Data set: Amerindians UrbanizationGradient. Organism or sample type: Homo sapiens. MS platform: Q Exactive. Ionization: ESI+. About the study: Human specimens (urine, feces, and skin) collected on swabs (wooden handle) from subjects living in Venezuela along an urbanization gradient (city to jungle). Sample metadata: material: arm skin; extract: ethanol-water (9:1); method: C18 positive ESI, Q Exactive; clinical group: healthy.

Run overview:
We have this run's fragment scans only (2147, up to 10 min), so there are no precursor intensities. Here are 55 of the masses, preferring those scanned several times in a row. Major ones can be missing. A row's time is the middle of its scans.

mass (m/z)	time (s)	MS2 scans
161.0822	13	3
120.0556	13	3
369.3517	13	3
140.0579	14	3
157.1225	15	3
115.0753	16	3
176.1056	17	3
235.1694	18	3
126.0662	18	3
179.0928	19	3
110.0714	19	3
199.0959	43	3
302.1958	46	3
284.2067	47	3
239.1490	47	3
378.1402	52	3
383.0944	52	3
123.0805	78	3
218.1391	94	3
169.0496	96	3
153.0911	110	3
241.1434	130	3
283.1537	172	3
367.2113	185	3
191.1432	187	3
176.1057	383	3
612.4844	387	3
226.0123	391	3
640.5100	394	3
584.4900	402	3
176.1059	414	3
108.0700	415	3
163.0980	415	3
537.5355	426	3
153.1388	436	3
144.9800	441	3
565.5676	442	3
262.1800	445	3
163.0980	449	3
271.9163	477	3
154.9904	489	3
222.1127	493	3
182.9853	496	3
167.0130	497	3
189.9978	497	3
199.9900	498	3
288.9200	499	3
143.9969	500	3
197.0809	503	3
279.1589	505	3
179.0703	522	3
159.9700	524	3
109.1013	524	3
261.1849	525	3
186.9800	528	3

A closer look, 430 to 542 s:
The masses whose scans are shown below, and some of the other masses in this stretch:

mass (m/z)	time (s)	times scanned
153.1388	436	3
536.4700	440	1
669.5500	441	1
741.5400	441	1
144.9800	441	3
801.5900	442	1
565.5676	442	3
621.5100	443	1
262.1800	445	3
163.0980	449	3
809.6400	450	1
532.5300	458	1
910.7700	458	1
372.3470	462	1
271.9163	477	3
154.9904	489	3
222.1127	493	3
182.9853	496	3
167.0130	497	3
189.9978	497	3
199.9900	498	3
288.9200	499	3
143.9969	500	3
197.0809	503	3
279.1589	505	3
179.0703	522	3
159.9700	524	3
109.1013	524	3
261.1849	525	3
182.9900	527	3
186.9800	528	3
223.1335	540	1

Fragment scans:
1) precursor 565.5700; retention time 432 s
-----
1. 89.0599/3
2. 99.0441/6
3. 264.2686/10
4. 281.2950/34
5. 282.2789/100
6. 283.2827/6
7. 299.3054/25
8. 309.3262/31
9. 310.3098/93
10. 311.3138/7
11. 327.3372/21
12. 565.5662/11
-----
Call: [M+H]+ of C36H72N2O2; probably N-[2-(hexadecanoylamino)ethyl]octadecanamide, CCCCCCCCCCCCCCCCCC(=O)NCCNC(=O)CCCCCCCCCCCCCCC or a near isomer. Confidence 0.73.
Fragment ions:
- 99.0441 = C5H7O2+
- 264.2686 = C18H34N+
- 281.2950 = C18H37N2+
- 282.2789 = C18H36NO+
- 299.3054 = C18H39N2O+
- 309.3262 = C20H41N2+
- 310.3098 = C20H40NO+
- 327.3372 = C20H43N2O+
- 565.5662 = precursor

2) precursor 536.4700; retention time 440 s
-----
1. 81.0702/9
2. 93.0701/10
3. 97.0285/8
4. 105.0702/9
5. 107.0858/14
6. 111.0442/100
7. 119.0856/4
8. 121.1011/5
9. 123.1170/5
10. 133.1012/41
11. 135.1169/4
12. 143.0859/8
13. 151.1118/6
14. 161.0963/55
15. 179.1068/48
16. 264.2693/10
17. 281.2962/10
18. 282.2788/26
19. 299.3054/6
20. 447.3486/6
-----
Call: Best ion formula, uncertain: C33H62NO4+. Confidence 0.75.
Fragment ions:
- 81.0702 = C6H9+
- 93.0701 = C7H9+
- 97.0285 = C5H5O2+
- 105.0702 = C8H9+
- 107.0858 = C8H11+
- 111.0442 = C6H7O2+
- 123.1170 = C9H15+
- 133.1012 = C10H13+
- 135.1169 = C10H15+
- 143.0859 = C11H11+
- 151.1118 = C10H15O+
- 161.0963 = C11H13O+
- 179.1068 = C11H15O2+
- 264.2693 = C18H34N+
- 282.2788 = C18H36NO+

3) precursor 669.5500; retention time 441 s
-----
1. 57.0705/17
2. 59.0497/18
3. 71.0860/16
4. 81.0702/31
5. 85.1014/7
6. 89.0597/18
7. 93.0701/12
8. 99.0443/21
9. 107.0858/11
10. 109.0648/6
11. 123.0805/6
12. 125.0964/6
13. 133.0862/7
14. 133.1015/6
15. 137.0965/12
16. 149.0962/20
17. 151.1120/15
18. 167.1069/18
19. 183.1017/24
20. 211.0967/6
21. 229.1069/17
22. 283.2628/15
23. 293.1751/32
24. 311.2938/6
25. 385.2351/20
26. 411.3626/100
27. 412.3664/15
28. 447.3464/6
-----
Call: By mass alone: 151.1120 C10H15O+, 137.0965 C9H13O+, 133.1015 C10H13+, 133.0862 C6H13O3+, 107.0858 C8H11+, 99.0443 C5H7O2+, 93.0701 C7H9+, 89.0597 C4H9O2+, 85.1014 C6H13+, 81.0702 C6H9+, 71.0860 C5H11+, 59.0497 C3H7O+, 57.0705 C4H9+. Commonly read as 89.0597 (polyethylene glycol unit), though other structures fit. No confident formula. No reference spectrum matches.

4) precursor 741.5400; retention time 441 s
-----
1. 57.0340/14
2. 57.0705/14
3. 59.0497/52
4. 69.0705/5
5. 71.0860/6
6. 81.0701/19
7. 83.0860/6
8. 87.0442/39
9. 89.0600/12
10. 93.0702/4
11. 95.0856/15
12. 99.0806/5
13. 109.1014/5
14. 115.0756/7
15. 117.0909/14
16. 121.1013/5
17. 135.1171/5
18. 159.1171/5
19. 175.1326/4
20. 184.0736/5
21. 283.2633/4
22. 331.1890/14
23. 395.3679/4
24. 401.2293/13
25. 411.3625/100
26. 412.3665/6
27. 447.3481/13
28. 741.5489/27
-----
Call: By mass alone: 115.0756 C6H11O2+, 109.1014 C8H13+, 95.0856 C7H11+, 89.0600 C4H9O2+, 87.0442 C4H7O2+, 83.0860 C6H11+, 81.0701 C6H9+, 71.0860 C5H11+, 59.0497 C3H7O+, 57.0705 C4H9+, 57.0340 C3H5O+. No confident formula. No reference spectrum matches.

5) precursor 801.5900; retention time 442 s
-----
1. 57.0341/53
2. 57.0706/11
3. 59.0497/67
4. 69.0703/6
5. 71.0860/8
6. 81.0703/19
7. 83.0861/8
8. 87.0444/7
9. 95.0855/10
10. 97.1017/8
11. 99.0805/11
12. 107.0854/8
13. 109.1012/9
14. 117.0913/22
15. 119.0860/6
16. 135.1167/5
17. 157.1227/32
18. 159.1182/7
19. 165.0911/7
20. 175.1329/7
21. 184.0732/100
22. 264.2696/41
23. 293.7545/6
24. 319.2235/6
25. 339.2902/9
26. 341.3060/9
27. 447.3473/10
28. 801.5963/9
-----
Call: By mass alone: 157.1227 C9H17O2+, 135.1167 C10H15+, 119.0860 C9H11+, 117.0913 C6H13O2+, 109.1012 C8H13+, 107.0854 C8H11+, 97.1017 C7H13+, 95.0855 C7H11+, 87.0444 C4H7O2+, 83.0861 C6H11+, 81.0703 C6H9+, 71.0860 C5H11+, 69.0703 C5H9+, 59.0497 C3H7O+, 57.0706 C4H9+, 57.0341 C3H5O+. No confident formula. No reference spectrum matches.

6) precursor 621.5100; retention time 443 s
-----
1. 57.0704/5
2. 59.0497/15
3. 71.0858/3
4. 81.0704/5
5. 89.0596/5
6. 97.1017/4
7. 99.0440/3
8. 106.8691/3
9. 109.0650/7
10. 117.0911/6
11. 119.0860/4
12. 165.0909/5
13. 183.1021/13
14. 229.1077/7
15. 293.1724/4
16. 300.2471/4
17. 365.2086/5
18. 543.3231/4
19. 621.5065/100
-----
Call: By mass alone: 119.0860 C9H11+, 109.0650 C7H9O+, 97.1017 C7H13+, 89.0596 C4H9O2+, 81.0704 C6H9+, 71.0858 C5H11+, 59.0497 C3H7O+, 57.0704 C4H9+. Commonly read as 89.0596 (polyethylene glycol unit), though other structures fit. No confident formula. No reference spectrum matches.

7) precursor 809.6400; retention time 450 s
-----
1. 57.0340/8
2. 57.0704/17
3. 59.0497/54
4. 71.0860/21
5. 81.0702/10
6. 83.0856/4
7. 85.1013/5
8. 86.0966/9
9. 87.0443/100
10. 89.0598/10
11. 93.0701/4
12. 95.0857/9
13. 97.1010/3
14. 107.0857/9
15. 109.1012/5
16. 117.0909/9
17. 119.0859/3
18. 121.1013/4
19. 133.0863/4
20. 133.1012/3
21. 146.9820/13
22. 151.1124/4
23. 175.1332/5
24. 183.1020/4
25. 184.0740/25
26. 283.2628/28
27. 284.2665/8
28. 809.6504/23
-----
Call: By mass alone: 109.1012 C8H13+, 107.0857 C8H11+, 95.0857 C7H11+, 89.0598 C4H9O2+, 87.0443 C4H7O2+, 86.0966 C5H12N+, 81.0702 C6H9+, 71.0860 C5H11+, 59.0497 C3H7O+, 57.0704 C4H9+, 57.0340 C3H5O+. No confident formula. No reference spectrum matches.

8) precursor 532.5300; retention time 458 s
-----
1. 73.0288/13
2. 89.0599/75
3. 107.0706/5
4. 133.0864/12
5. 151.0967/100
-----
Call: [M+NH4]+ of C32H66O4; a weak lead is 2-[2-(2-hexacosoxyethoxy)ethoxy]ethanol, CCCCCCCCCCCCCCCCCCCCCCCCCCOCCOCCOCCO or something close to it. Confidence 0.50.
Fragment ions:
- 73.0288 = C3H5O2+
- 107.0706 = C4H11O3+
- 151.0967 = C6H15O4+

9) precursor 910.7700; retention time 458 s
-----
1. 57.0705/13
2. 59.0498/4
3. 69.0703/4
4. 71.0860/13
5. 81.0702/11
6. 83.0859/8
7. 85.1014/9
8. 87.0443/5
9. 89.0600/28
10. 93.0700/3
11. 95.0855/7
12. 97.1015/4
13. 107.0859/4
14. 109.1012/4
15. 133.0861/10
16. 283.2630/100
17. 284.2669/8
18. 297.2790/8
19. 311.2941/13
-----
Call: By mass alone: 95.0855 C7H11+, 89.0600 C4H9O2+, 85.1014 C6H13+, 83.0859 C6H11+, 81.0702 C6H9+, 71.0860 C5H11+, 57.0705 C4H9+. Commonly read as 89.0600 (polyethylene glycol unit), though other structures fit. No confident formula. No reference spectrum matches.

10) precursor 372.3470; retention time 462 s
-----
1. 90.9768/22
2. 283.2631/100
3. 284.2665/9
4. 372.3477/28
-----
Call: [M]+ of C22H46NO3; probably 2-hexadecanoyloxyethyl-(2-hydroxyethyl)-dimethylazanium, CCCCCCCCCCCCCCCC(=O)OCC[N+](C)(C)CCO or a near isomer. Confidence 0.78.
Fragment ions:
- 283.2631 = C18H35O2+ loss of C4H11NO
- 372.3477 = precursor

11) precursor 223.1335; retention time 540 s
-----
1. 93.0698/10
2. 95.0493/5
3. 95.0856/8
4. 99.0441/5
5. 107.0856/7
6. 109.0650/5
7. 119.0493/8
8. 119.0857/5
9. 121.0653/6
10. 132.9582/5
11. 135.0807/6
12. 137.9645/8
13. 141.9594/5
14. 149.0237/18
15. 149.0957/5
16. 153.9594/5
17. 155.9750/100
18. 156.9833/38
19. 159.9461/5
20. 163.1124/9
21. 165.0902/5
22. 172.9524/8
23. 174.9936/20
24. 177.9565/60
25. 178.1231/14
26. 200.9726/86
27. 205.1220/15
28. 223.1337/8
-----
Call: The ion is C13H19O3+. This scan alone may not settle the call. Some main peaks are unassigned, so the spectrum may be mixed.

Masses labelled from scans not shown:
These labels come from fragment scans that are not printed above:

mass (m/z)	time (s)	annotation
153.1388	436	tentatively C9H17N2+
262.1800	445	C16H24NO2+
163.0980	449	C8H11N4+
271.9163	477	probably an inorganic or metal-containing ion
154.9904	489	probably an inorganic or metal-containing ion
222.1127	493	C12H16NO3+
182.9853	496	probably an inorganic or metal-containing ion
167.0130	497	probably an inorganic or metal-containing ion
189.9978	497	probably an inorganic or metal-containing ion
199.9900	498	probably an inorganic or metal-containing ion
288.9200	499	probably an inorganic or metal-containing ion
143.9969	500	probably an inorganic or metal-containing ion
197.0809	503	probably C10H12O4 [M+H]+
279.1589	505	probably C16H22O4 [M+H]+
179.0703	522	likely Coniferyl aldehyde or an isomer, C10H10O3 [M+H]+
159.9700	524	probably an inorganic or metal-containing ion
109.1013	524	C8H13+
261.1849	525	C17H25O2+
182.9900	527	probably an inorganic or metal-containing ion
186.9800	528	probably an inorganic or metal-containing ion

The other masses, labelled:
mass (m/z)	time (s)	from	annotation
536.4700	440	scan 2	tentatively C33H62NO4+
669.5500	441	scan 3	unknown
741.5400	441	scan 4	unknown
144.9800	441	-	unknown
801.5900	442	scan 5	unknown
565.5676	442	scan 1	likely N-[2-(hexadecanoylamino)ethyl]octadecanamide or an isomer, C36H72N2O2 [M+H]+, usually a lab contaminant
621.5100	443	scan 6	unknown
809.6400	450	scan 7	unknown
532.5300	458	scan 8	tentatively 2-[2-(2-hexacosoxyethoxy)ethoxy]ethanol or an isomer, C32H66O4 [M+NH4]+, usually a lab contaminant
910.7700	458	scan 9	unknown
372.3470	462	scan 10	likely 2-hexadecanoyloxyethyl-(2-hydroxyethyl)-dimethylazanium or an isomer, C22H46NO3 [M]+
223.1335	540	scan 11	probably C13H19O3+ (the spectrum may be mixed)